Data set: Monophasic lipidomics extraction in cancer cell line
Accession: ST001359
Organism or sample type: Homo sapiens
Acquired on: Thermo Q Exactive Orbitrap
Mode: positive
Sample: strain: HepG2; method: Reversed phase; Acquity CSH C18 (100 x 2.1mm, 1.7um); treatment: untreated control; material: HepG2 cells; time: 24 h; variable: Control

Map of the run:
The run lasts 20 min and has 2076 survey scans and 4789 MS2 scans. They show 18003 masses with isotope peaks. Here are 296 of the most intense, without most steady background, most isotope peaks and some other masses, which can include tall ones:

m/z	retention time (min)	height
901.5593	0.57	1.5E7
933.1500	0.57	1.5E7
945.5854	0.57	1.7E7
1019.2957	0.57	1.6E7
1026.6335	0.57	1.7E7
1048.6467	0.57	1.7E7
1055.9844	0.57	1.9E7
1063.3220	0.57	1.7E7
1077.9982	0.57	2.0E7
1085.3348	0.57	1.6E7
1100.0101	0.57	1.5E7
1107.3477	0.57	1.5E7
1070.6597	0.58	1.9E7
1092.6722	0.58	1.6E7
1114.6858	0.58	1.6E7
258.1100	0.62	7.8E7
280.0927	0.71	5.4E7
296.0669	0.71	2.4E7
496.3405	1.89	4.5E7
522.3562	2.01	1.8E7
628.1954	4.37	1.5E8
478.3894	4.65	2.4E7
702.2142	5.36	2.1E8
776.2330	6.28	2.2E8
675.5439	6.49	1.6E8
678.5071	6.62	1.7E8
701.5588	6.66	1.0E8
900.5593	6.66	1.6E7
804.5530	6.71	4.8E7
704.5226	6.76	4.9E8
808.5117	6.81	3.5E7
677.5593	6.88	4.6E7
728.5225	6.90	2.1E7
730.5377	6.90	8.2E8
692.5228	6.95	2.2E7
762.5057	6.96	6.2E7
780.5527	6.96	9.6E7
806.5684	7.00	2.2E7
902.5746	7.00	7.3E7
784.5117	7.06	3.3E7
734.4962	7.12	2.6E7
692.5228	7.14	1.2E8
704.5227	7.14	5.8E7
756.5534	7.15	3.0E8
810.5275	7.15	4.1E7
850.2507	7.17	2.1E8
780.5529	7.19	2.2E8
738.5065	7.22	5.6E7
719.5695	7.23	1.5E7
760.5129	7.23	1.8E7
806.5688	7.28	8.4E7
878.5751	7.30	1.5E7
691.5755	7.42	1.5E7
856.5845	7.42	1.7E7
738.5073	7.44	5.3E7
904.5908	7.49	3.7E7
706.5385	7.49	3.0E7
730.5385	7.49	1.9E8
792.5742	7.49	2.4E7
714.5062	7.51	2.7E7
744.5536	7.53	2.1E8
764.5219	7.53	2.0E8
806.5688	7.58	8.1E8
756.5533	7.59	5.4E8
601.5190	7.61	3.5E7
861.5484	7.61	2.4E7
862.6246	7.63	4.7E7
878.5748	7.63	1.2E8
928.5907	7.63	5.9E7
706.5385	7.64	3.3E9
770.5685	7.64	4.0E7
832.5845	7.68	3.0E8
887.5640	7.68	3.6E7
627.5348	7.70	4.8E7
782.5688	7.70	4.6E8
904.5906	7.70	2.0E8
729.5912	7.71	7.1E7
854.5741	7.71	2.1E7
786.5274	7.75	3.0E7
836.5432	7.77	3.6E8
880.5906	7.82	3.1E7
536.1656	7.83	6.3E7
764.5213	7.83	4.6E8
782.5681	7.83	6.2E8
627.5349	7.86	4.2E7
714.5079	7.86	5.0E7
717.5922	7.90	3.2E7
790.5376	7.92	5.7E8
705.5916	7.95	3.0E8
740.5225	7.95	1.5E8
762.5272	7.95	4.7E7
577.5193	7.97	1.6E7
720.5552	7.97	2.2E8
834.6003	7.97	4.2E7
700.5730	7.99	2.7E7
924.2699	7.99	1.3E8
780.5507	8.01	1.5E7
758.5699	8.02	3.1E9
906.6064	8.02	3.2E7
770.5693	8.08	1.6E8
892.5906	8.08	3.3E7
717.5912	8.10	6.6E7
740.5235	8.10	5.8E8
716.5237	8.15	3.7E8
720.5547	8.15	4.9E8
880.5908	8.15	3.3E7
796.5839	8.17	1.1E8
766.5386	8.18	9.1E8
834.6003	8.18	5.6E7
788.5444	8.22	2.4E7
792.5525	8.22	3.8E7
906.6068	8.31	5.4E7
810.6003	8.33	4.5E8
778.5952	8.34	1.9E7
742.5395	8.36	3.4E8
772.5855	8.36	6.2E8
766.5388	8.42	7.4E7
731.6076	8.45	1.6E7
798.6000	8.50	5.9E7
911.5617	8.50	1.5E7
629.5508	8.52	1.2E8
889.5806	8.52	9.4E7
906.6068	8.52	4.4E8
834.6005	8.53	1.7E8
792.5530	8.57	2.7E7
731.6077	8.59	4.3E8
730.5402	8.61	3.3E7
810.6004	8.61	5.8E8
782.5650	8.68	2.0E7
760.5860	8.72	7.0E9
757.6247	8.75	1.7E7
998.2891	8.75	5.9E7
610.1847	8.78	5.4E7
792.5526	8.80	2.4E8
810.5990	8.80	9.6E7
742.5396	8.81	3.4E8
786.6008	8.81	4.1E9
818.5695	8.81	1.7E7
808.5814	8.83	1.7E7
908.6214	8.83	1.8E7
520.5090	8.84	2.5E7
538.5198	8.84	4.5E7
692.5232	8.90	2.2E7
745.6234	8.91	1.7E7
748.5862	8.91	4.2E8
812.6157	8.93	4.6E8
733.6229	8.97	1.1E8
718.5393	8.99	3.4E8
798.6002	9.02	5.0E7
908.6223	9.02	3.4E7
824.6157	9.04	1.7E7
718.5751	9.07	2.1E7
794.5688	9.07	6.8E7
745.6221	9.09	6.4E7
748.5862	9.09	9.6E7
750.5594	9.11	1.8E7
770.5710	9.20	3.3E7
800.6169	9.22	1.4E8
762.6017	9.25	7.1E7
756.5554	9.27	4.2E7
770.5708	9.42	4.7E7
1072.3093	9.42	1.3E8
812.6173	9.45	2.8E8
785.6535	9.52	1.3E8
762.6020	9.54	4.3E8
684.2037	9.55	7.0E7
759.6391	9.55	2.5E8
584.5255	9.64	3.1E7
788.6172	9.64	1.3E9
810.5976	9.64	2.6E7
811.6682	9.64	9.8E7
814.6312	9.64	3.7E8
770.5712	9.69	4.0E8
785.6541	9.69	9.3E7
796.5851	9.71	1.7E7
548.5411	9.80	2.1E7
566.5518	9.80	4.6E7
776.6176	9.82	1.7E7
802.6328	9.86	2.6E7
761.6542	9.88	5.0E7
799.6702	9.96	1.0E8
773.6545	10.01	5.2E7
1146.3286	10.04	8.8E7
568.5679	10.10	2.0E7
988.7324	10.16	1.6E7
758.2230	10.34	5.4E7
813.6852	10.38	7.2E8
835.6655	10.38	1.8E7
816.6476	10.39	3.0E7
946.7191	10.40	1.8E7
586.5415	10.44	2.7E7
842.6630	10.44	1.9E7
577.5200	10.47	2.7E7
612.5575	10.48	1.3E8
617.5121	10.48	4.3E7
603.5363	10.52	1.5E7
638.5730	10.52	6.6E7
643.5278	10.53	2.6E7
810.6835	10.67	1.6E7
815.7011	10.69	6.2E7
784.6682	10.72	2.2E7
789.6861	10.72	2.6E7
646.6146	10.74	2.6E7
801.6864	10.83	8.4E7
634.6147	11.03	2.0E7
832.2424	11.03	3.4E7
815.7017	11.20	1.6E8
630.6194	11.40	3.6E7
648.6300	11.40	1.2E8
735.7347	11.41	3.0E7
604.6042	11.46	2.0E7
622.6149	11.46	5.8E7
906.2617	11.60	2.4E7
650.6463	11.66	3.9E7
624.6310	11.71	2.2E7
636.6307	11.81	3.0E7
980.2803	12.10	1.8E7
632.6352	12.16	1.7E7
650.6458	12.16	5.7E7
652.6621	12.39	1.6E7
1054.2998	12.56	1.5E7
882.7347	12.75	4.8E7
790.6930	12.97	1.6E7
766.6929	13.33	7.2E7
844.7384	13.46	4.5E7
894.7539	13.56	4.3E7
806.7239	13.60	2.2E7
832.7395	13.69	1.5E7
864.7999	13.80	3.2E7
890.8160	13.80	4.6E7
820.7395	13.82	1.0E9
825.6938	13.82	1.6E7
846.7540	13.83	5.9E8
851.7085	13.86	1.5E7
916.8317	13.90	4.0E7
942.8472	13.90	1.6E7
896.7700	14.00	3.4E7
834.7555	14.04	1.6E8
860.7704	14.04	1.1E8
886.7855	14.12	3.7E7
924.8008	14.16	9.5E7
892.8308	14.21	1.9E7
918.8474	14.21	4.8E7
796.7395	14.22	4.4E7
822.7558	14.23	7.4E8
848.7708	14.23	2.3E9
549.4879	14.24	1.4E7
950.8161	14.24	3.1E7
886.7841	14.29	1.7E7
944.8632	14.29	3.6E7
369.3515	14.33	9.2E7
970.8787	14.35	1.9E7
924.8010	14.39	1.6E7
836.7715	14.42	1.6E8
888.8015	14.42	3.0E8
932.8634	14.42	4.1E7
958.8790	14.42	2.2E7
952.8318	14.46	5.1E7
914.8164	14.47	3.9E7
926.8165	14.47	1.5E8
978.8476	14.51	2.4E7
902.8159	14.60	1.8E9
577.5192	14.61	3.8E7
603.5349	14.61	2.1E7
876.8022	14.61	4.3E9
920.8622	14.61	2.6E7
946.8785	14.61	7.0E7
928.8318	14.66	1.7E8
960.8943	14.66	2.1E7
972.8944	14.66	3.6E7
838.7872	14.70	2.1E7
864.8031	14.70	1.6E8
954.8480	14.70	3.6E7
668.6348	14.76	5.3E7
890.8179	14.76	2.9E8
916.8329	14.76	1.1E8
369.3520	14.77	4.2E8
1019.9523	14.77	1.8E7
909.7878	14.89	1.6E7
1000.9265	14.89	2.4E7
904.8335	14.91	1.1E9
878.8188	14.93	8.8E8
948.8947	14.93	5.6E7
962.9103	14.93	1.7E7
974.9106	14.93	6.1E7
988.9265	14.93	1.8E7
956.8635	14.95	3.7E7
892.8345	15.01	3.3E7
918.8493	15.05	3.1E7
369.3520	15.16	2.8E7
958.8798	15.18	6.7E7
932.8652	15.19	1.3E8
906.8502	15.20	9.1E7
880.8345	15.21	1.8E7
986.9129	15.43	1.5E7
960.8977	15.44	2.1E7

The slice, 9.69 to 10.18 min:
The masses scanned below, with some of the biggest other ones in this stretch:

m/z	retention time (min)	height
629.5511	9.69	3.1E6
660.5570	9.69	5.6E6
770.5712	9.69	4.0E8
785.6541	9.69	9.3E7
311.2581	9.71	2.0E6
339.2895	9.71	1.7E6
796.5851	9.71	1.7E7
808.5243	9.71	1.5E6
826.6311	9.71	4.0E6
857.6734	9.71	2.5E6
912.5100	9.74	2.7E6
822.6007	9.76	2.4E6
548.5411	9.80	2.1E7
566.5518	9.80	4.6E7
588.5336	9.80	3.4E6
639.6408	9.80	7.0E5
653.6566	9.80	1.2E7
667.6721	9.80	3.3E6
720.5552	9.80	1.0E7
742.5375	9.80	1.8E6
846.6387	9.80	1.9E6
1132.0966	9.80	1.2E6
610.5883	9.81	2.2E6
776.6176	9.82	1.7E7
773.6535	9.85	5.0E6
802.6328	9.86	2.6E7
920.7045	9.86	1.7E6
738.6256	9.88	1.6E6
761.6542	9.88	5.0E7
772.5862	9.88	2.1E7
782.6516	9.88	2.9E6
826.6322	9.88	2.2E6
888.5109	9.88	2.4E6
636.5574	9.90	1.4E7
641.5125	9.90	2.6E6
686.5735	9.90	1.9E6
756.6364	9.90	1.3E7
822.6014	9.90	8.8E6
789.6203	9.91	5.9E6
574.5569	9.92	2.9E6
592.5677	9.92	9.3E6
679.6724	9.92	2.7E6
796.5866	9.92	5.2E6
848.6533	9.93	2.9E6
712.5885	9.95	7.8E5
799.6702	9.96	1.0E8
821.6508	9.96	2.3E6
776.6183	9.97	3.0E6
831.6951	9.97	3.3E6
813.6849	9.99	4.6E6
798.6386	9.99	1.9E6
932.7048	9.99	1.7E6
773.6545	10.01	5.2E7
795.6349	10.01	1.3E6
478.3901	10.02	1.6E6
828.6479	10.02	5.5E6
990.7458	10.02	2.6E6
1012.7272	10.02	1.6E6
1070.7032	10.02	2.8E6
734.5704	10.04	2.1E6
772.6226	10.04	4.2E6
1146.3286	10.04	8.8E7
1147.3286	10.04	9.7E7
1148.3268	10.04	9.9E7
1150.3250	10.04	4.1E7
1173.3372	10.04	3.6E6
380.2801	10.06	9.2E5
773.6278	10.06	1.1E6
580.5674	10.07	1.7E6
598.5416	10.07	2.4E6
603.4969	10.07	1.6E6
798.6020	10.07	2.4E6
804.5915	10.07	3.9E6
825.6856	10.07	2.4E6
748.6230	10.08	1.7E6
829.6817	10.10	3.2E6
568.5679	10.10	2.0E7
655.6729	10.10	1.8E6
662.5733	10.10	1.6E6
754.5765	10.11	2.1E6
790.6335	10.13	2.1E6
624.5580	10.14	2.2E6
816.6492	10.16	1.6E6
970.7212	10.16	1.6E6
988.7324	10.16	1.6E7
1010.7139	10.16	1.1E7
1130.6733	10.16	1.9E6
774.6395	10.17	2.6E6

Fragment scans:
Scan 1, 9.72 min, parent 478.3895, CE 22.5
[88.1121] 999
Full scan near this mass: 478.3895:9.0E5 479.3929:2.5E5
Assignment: Composition C29H52NO4+; not identified further.
Fragment ions: 88.1121 C5H14N+

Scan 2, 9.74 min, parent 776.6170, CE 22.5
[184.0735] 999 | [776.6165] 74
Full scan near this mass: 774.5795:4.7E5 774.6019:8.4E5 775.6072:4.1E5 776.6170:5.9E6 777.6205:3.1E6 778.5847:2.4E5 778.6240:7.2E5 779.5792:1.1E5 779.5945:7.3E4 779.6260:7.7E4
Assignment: [M+H]+ of PC 35:0, C43H86NO8P.
Fragment ions: 184.0735 C5H15NO4P+; 776.6165 C43H87NO8P+ precursor

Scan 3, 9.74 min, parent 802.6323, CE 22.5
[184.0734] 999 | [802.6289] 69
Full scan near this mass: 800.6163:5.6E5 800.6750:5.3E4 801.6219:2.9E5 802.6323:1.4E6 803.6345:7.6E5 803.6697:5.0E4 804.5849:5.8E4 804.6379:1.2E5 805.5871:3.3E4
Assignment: PC 37:1, C45H88NO8P, [M+H]+; phosphatidylcholine by its class-specific fragments.
Fragment ions: 184.0734 C5H15NO4P+; 802.6289 C45H89NO8P+ precursor

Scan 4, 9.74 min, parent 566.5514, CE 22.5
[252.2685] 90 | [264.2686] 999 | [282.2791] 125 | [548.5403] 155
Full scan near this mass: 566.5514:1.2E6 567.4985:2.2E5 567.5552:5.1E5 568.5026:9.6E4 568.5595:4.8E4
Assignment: ceramide; Cer 18:1;O2/18:0; C36H71NO3; [M+H]+.
Fragment ions: 252.2685 C17H34N+; 264.2686 C18H34N+; 282.2791 C18H36NO+; 548.5403 C36H70NO2+ loss of H2O

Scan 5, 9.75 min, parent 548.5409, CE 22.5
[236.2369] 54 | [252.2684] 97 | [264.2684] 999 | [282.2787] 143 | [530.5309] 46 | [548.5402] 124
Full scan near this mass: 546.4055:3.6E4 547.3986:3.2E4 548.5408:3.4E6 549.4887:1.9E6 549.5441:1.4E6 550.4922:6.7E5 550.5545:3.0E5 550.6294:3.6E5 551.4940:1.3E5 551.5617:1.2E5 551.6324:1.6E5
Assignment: Elutes with scan 4, and together they fit one molecule, C36H71NO3, as [M+H]+ there and [M+H-H2O]+ here. That would make the ion C36H70NO2+.
Fragment ions: 236.2369 C16H30N+; 252.2684 C17H34N+; 264.2684 C18H34N+; 282.2787 C18H36NO+; 530.5309 C36H68NO+ loss of H2O; 548.5402 C36H70NO2+ precursor

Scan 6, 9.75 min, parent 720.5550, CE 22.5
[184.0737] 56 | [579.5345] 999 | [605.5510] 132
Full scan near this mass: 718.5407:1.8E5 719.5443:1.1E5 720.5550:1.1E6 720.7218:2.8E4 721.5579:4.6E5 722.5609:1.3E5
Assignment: Composition C39H79NO8P+; not identified further. Likely class: Glycerophospholipids.
Fragment ions: 184.0737 C5H15NO4P+; 579.5345 C37H71O4+

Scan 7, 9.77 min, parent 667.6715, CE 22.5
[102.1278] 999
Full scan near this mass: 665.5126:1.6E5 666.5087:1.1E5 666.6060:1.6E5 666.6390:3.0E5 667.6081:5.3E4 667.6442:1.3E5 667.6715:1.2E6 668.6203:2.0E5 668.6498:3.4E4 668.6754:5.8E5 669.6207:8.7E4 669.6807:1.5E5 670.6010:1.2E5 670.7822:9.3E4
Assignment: By mass alone: 102.1278 C6H16N+. Ranked ion formulas (unconfirmed): C42H87N2O3+ 0.59. The first would be C42H86N2O3 as [M+H]+. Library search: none.

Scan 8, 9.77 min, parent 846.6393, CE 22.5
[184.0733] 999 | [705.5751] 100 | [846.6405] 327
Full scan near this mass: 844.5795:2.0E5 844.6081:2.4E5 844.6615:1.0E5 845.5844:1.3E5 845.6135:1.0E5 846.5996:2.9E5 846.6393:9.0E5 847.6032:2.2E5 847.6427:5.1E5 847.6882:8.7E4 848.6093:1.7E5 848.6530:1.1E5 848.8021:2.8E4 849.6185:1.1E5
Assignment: Lipid: PC O-42:7 (C50H88NO7P, [M+H]+). Sum composition; the individual chains are not resolved.
Fragment ions: 184.0733 C5H15NO4P+; 846.6405 C50H89NO7P+ precursor

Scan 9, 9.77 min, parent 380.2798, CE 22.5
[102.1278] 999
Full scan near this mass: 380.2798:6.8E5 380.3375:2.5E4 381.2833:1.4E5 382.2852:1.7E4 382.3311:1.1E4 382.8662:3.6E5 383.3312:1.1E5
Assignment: Ion formula probably C22H38NO4+. A better scan would help confirm this.
Fragment ions: 102.1278 C6H16N+

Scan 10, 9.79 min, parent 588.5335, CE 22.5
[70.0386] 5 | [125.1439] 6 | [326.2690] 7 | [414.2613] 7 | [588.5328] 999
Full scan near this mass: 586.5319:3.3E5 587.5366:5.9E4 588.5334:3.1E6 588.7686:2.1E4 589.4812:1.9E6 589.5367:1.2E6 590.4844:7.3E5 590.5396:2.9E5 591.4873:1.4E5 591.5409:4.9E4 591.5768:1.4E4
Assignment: Elutes with scan 4, and the two masses fit one molecule, C36H71NO3, as [M+H]+ there and [M+Na]+ here. That would make the ion C36H71NNaO3+.

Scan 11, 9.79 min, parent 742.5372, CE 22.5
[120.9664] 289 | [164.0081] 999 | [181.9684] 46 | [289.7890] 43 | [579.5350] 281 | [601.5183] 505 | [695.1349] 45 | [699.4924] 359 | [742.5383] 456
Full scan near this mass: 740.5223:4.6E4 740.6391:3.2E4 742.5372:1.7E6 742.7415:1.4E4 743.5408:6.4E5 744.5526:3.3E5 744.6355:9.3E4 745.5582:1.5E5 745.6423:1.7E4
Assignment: Tentatively the lipid PE 34:0 (C39H78NO8P, [M+Na]+).
Fragment ions: 164.0081 C2H8NNaO4P+; 601.5183 C37H70NaO4+; 699.4924 C37H73NaO8P+ loss of C2H5N; 742.5383 C39H78NNaO8P+ precursor

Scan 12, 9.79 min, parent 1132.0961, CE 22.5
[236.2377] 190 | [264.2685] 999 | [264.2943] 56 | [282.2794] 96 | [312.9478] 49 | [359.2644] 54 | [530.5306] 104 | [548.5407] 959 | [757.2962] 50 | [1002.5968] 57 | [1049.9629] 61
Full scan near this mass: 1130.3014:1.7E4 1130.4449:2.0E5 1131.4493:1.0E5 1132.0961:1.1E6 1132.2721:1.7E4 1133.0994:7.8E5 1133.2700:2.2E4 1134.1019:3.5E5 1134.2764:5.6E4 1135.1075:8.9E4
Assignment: Elutes with scan 4, and together they fit one molecule, C36H71NO3, as [M+H]+ there and [2M+H]+ here. The ion is then C72H143N2O6+.
Fragment ions: 236.2377 C16H30N+; 264.2685 C18H34N+; 282.2794 C18H36NO+

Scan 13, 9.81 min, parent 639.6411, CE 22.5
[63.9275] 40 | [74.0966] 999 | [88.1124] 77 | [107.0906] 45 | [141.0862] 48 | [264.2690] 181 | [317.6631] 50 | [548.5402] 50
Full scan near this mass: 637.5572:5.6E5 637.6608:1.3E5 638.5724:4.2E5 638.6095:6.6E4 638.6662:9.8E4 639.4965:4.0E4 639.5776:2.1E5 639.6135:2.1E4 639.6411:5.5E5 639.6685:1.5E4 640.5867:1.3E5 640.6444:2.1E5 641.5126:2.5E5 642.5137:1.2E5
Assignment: Ranked ion formulas (unconfirmed): C40H83N2O3+ 0.74. The first would be C40H82N2O3 as [M+H]+. If C40H83N2O3+: assigned ions: 264.2690 C18H34N+, 88.1124 C5H14N+, 74.0966 C4H12N+. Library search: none.

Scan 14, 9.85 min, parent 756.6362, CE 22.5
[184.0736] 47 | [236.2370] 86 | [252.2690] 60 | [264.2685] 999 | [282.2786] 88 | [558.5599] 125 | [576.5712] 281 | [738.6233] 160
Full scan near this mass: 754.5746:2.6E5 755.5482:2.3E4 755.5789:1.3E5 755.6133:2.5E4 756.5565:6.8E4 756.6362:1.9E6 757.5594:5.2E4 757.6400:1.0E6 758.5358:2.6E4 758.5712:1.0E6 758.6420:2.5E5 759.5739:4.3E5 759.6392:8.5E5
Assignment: [M+H]+ of HexCer 18:1;O2/20:0, C44H85NO8 (rule-based lipid annotation). Double-bond positions are not determined.
Fragment ions: 236.2370 C16H30N+; 252.2690 C17H34N+; 264.2685 C18H34N+; 282.2786 C18H36NO+; 558.5599 C38H72NO+; 576.5712 C38H74NO2+; 738.6233 C44H84NO7+ loss of H2O

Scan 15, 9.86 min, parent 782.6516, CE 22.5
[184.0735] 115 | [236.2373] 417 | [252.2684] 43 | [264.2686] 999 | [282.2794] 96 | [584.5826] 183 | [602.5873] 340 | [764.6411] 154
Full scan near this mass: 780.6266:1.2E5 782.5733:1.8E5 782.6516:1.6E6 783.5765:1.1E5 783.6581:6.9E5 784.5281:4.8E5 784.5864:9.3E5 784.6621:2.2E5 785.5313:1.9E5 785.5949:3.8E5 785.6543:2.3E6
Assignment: HexCer 40:2;O2, C46H87NO8, [M+H]+; hexosylceramide by its class-specific fragments. Sum composition; the individual chains are not resolved.
Fragment ions: 236.2373 C16H30N+; 252.2684 C17H34N+; 264.2686 C18H34N+; 282.2794 C18H36NO+; 602.5873 C40H76NO2+; 764.6411 C46H86NO7+ loss of H2O

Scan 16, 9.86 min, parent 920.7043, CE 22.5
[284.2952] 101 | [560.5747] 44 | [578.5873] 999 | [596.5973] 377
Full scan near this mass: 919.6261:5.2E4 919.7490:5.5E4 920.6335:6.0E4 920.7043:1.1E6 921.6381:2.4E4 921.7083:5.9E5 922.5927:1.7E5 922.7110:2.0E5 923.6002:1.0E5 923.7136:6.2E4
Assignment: Ion C50H98NO13+, likely [M+H]+ of C50H97NO13; structure open. Likely class: Sphingolipids.
Fragment ions: 284.2952 C18H38NO+; 560.5747 C38H74NO+; 578.5873 C38H76NO2+; 596.5973 C38H78NO3+

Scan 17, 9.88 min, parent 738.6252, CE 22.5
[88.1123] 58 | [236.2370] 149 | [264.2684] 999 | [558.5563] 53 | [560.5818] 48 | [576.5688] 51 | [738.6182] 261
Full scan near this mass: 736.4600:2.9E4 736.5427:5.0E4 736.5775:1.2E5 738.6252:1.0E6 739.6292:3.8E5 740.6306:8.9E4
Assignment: Comes out with scan 14, and together they fit one molecule, C44H85NO8, as [M+H]+ there and [M+H-H2O]+ here. The ion is then C44H84NO7+.
Fragment ions: 88.1123 C5H14N+; 236.2370 C16H30N+; 264.2684 C18H34N+; 576.5688 C38H74NO2+; 738.6182 C44H84NO7+ precursor

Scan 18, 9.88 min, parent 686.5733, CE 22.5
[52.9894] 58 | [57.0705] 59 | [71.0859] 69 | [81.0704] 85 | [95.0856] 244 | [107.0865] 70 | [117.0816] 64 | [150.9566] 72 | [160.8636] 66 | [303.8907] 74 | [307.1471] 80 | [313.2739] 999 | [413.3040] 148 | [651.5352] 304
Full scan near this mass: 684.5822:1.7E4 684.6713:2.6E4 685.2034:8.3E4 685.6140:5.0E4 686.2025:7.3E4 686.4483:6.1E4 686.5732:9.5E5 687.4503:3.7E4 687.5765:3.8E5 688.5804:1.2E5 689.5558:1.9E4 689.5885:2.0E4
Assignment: Level 3: DG 16:0_24:6 | C43H72O5 | [M+NH4]+. Chain lengths come from the fragments; sn-positions and double-bond positions are open.
Fragment ions: 57.0705 C4H9+; 71.0859 C5H11+; 81.0704 C6H9+; 95.0856 C7H11+; 107.0865 C8H11+; 313.2739 C19H37O3+; 413.3040 C27H41O3+; 651.5352 C43H71O4+ loss of H2O + NH3

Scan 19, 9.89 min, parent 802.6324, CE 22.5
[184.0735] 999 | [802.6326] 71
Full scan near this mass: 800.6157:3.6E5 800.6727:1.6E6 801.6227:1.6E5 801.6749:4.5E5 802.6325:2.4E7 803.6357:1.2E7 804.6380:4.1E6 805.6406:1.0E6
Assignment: Ion C45H89NO8P+, likely [M+H]+ of C45H88NO8P; structure open.
Fragment ions: 184.0735 C5H15NO4P+; 802.6326 C45H89NO8P+ precursor

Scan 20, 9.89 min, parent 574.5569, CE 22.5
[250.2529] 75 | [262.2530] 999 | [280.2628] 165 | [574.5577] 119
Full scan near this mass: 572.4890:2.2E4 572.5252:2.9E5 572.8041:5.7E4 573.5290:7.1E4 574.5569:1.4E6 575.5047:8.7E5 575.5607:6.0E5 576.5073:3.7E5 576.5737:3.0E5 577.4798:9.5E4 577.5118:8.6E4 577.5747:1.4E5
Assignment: Composition C38H72NO2+; not identified further. Likely class: Fatty Acyls.
Fragment ions: 250.2529 C17H32N+; 262.2530 C18H32N+; 280.2628 C18H34NO+; 574.5577 C38H72NO2+ precursor

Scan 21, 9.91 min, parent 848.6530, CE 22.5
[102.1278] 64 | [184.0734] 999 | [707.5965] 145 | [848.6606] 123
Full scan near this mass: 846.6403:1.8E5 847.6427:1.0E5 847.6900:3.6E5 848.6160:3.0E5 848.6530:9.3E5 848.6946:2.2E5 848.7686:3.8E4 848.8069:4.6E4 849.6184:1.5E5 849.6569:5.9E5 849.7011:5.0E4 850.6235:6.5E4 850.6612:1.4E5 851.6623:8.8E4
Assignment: Level 3: PC O-42:6 | C50H90NO7P | [M+H]+. Sum composition; the individual chains are not resolved.
Fragment ions: 102.1278 C6H16N+; 184.0734 C5H15NO4P+; 848.6606 C50H91NO7P+ precursor

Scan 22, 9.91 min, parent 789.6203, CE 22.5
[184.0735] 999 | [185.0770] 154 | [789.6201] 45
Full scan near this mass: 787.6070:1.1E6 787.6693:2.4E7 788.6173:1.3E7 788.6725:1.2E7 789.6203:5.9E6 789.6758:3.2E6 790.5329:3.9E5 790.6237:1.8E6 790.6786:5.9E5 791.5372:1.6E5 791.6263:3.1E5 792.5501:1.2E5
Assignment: [M+H]+ of PC 36:1, C44H86NO8P. The selected precursor is its M+1 isotope peak.

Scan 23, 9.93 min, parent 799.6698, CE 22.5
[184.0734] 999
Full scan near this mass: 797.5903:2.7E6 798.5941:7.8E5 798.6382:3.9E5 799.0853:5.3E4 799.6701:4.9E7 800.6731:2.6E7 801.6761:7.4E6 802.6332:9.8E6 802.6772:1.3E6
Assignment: [M+H]+ of SM 41:2;O2, C46H91N2O6P.
Fragment ions: 184.0734 C5H15NO4P+

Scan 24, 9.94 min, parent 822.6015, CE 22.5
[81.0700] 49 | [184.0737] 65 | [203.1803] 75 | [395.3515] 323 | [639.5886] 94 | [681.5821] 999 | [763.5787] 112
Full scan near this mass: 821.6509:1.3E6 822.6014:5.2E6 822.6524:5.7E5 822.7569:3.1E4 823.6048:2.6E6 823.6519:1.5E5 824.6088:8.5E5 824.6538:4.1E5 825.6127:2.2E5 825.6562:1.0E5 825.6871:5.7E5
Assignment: Composition C47H85NO8P+; not identified further. Likely class: Glycerophospholipids.
Fragment ions: 81.0700 C6H9+; 184.0737 C5H15NO4P+; 203.1803 C15H23+; 395.3515 C25H47O3+; 681.5821 C45H77O4+

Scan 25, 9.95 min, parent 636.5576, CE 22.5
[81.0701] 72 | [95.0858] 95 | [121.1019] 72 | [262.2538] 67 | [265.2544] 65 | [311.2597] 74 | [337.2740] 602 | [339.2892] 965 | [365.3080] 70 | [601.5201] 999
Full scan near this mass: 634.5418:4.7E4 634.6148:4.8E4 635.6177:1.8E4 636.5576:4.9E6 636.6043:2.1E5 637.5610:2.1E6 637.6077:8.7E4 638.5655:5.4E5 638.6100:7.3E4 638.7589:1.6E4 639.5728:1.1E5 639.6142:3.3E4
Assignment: Lipid: DG 18:1_18:2 (C39H70O5, [M+NH4]+). Chain lengths come from the fragments; sn-positions and double-bond positions are open.
Fragment ions: 81.0701 C6H9+; 95.0858 C7H11+; 121.1019 C9H13+; 262.2538 C18H32N+; 311.2597 C19H35O3+; 337.2740 C21H37O3+; 339.2892 C21H39O3+; 601.5201 C39H69O4+ loss of H2O + NH3

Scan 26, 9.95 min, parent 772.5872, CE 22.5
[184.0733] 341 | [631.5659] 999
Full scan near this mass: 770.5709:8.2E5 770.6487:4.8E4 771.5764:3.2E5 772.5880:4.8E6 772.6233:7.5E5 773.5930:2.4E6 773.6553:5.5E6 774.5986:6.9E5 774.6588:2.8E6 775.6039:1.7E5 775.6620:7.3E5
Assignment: Composition C43H83NO8P+; not identified further.
Fragment ions: 184.0733 C5H15NO4P+; 631.5659 C41H75O4+

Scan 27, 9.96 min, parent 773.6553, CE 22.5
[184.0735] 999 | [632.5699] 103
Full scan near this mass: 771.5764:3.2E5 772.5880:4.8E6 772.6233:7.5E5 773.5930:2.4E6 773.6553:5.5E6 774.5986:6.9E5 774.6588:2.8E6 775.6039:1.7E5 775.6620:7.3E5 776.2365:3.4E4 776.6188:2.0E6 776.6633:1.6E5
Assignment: [M+H]+ of SM 39:1;O2, C44H89N2O6P.
Fragment ions: 184.0735 C5H15NO4P+

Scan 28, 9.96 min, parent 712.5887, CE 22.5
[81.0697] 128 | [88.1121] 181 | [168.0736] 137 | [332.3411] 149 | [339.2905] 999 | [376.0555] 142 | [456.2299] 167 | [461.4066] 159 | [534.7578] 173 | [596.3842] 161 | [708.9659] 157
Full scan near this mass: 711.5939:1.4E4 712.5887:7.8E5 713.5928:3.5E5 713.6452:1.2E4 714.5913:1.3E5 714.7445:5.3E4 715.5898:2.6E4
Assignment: Ion formula probably C45H78NO5+.
Fragment ions: 81.0697 C6H9+; 339.2905 C21H39O3+

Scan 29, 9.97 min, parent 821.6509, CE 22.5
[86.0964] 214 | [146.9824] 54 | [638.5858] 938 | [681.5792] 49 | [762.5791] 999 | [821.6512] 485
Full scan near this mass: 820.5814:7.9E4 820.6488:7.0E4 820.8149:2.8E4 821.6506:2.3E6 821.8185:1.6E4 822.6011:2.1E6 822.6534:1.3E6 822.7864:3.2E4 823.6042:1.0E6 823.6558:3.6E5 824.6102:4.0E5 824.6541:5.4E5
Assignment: Comes out with scan 23, and the two masses fit one molecule, C46H91N2O6P, as [M+H]+ there and [M+Na]+ here. The ion is then C46H91N2NaO6P+.
Fragment ions: 86.0964 C5H12N+; 146.9824 C2H5NaO4P+; 762.5791 C43H82NNaO6P+ loss of C3H9N; 821.6512 C46H91N2NaO6P+ precursor

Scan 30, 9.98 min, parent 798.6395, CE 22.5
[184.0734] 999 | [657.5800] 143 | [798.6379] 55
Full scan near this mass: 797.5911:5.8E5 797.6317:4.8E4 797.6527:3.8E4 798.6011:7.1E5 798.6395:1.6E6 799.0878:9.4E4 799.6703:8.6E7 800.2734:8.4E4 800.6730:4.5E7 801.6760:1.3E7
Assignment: Ion C46H89NO7P+, likely [M+H]+ of C46H88NO7P; structure open. Likely class: Glycerophospholipids.
Fragment ions: 184.0734 C5H15NO4P+; 657.5800 C43H77O4+; 798.6379 C46H89NO7P+ precursor

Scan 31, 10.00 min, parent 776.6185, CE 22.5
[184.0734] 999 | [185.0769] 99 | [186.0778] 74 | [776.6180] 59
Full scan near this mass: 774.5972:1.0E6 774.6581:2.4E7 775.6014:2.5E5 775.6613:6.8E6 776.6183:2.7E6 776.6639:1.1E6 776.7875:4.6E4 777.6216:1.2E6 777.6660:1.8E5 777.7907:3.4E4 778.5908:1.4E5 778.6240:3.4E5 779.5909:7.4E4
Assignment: Ion C43H87NO8P+, likely [M+H]+ of C43H86NO8P; structure open. Likely class: Glycerophospholipids.
Fragment ions: 184.0734 C5H15NO4P+; 776.6180 C43H87NO8P+ precursor

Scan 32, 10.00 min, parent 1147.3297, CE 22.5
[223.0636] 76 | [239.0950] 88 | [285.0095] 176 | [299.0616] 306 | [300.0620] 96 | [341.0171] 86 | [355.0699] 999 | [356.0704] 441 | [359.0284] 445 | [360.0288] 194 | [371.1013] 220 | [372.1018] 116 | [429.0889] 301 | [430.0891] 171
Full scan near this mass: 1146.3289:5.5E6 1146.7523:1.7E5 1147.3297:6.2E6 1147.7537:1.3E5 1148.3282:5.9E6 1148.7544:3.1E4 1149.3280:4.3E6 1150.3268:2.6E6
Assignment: Likely siloxane background ion.

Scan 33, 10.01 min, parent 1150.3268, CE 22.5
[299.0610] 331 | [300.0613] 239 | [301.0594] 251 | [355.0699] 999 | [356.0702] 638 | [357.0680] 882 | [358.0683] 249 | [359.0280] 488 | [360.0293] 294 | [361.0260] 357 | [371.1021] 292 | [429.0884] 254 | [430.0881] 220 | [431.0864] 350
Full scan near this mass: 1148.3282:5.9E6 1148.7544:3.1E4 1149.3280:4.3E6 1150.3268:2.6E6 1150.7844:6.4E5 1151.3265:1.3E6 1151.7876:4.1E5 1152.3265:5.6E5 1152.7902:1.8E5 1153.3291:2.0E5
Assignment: Likely siloxane background ion.

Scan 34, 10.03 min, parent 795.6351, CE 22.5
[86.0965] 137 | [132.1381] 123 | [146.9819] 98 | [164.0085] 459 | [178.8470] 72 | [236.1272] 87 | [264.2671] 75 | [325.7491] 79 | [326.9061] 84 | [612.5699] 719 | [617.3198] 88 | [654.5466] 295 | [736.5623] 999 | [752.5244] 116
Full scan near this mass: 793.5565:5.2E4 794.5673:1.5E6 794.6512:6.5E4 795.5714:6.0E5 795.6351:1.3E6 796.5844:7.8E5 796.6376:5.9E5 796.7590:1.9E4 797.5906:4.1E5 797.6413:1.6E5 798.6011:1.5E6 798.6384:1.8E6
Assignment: Comes out with scan 27, and the two masses fit one molecule, C44H89N2O6P, as [M+H]+ there and [M+Na]+ here. Without that clue: Neutral losses: C3H9N to 736.5623. By mass alone: 132.1381 C7H18NO+, 86.0965 C5H12N+. No formula scored well. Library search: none.

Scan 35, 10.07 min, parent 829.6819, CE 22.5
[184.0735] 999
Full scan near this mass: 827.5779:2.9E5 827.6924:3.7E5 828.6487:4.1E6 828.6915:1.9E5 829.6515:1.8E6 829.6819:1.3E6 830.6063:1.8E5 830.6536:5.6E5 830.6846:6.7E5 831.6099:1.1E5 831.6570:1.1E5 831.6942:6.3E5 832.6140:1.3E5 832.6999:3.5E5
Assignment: Ion formula probably C47H94N2O7P+. This ion alone may not settle the call. The spectrum may be mixed.
Fragment ions: 184.0735 C5H15NO4P+

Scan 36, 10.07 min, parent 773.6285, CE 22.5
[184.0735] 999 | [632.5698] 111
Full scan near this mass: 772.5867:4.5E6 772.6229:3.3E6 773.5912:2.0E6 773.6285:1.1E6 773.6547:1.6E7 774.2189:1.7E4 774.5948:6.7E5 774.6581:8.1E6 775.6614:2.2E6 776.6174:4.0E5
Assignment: Likely the lipid PC O-36:2 (C44H86NO7P, [M+H]+). The selected precursor is its M+1 isotope peak. The spectrum may be mixed.

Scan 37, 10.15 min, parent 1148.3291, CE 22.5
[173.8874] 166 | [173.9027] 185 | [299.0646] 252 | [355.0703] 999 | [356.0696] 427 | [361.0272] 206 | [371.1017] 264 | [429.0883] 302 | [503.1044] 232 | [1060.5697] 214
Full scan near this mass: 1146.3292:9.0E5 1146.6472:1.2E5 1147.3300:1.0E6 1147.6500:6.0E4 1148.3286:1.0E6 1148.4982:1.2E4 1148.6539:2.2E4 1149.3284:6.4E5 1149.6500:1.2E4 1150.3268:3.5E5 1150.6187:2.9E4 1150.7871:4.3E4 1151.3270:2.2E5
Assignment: Likely siloxane background ion. A better scan would help confirm this.

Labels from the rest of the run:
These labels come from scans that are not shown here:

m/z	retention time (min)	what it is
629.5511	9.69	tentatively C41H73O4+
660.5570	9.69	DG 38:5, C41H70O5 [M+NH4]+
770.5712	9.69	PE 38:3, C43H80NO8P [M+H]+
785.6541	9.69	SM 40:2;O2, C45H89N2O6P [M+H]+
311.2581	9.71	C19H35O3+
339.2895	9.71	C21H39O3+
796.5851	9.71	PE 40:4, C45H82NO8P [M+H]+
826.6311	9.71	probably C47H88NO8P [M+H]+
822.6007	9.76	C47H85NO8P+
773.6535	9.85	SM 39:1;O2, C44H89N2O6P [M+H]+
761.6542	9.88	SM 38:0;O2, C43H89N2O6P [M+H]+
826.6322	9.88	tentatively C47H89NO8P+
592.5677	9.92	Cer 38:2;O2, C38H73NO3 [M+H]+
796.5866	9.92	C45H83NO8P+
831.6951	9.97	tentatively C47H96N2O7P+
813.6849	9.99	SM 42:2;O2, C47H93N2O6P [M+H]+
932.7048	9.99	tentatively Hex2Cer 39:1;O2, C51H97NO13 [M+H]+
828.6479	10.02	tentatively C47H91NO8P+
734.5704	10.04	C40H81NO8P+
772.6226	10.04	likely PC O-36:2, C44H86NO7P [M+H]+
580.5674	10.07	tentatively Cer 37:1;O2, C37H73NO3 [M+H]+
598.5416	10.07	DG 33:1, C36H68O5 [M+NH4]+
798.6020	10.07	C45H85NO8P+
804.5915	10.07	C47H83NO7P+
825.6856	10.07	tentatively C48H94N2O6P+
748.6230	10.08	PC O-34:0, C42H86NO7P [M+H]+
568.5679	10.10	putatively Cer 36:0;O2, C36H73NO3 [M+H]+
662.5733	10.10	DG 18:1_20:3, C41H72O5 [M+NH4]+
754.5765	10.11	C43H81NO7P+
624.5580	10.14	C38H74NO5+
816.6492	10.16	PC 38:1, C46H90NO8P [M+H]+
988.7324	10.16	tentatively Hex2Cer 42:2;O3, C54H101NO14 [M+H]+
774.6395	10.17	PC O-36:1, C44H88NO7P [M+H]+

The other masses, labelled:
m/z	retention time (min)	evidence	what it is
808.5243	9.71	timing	probably [M+K]+ of the molecule that gives 770.5712 (PE 38:3)
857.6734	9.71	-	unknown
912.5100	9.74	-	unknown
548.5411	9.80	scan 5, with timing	probably [M+H-H2O]+ of the molecule that gives 566.5518 (Cer 18:1;O2/18:0)
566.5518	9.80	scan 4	Cer 18:1;O2/18:0, C36H71NO3 [M+H]+
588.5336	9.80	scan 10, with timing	probably [M+Na]+ of the molecule that gives 566.5518 (Cer 18:1;O2/18:0)
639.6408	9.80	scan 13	unknown
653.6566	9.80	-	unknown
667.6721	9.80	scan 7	unknown
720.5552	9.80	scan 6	C39H79NO8P+
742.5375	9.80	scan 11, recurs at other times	tentatively PE 34:0, C39H78NO8P [M+Na]+ (perhaps background, or a peak's tail)
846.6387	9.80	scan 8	PC O-42:7, C50H88NO7P [M+H]+
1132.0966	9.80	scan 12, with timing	probably [2M+H]+ of the molecule that gives 566.5518 (Cer 18:1;O2/18:0)
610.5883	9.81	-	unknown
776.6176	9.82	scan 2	PC 35:0, C43H86NO8P [M+H]+
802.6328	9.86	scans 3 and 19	PC 37:1, C45H88NO8P [M+H]+
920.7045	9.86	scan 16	probably C50H97NO13 [M+H]+
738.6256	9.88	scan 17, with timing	probably [M+H-H2O]+ of the molecule that gives 756.6364 (HexCer 18:1;O2/20:0)
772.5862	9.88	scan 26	C43H83NO8P+
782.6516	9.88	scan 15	HexCer 40:2;O2, C46H87NO8 [M+H]+
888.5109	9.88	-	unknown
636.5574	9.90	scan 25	DG 18:1_18:2, C39H70O5 [M+NH4]+
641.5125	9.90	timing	probably [M+Na]+ of the molecule that gives 636.5574 (DG 18:1_18:2)
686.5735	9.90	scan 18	DG 16:0_24:6, C43H72O5 [M+NH4]+
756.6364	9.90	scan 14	HexCer 18:1;O2/20:0, C44H85NO8 [M+H]+
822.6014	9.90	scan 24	C47H85NO8P+
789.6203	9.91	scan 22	perhaps an isotope peak of C44H87NO8P+
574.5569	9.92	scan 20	C38H72NO2+
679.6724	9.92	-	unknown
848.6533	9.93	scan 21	PC O-42:6, C50H90NO7P [M+H]+
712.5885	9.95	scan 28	tentatively C45H78NO5+
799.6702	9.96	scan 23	SM 41:2;O2, C46H91N2O6P [M+H]+
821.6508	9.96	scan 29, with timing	probably [M+Na]+ of the molecule that gives 799.6702 (SM 41:2;O2)
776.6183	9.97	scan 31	probably C43H86NO8P [M+H]+
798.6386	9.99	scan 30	probably C46H88NO7P [M+H]+
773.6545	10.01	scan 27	SM 39:1;O2, C44H89N2O6P [M+H]+
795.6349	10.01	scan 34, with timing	probably [M+Na]+ of the molecule that gives 773.6545 (SM 39:1;O2)
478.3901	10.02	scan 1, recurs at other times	C29H52NO4+ (perhaps background, or a peak's tail)
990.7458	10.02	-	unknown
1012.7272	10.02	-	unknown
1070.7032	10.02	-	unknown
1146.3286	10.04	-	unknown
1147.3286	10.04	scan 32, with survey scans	probably an isotope peak of 1146.3286
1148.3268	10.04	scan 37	probably a siloxane background ion
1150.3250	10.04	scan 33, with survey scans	probably an isotope peak of 1148.3268
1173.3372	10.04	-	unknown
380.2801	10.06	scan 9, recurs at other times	tentatively C22H38NO4+ (perhaps background, or a peak's tail)
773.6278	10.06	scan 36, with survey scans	probably an isotope peak of 772.6226
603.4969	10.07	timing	probably [M+Na]+ of the molecule that gives 598.5416 (DG 33:1)
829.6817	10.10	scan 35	tentatively C47H94N2O7P+ (the spectrum may be mixed)
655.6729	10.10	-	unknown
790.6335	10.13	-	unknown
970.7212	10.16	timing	probably [M+H-H2O]+ of the molecule that gives 988.7324 (tentatively Hex2Cer 42:2;O3)
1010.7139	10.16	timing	probably [M+Na]+ of the molecule that gives 988.7324 (tentatively Hex2Cer 42:2;O3)
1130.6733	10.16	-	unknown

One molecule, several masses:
- At 9.69 min, 2 masses probably come from one molecule, PE 38:3 (C43H80NO8P): 770.5712 [M+H]+ and 808.5243 [M+K]+.
- At 9.80 min, 4 masses probably come from one molecule, Cer 18:1;O2/18:0 (C36H71NO3): 566.5518 [M+H]+, 588.5336 [M+Na]+, 548.5411 [M+H-H2O]+ and 1132.0966 [2M+H]+.
- At 9.90 min, 2 masses probably come from one molecule, DG 18:1_18:2 (C39H70O5): 636.5574 [M+NH4]+ and 641.5125 [M+Na]+.
- At 9.90 min, 2 masses probably come from one molecule, HexCer 18:1;O2/20:0 (C44H85NO8): 756.6364 [M+H]+ and 738.6256 [M+H-H2O]+.
- At 9.96 min, 2 masses probably come from one molecule, SM 41:2;O2 (C46H91N2O6P): 799.6702 [M+H]+ and 821.6508 [M+Na]+.
- At 10.01 min, 2 masses probably come from one molecule, SM 39:1;O2 (C44H89N2O6P): 773.6545 [M+H]+ and 795.6349 [M+Na]+.
- At 10.07 min, 2 masses probably come from one molecule, DG 33:1 (C36H68O5): 598.5416 [M+NH4]+ and 603.4969 [M+Na]+.
- At 10.16 min, 3 masses probably come from one molecule, tentatively Hex2Cer 42:2;O3 (C54H101NO14): 988.7324 [M+H]+, 1010.7139 [M+Na]+ and 970.7212 [M+H-H2O]+.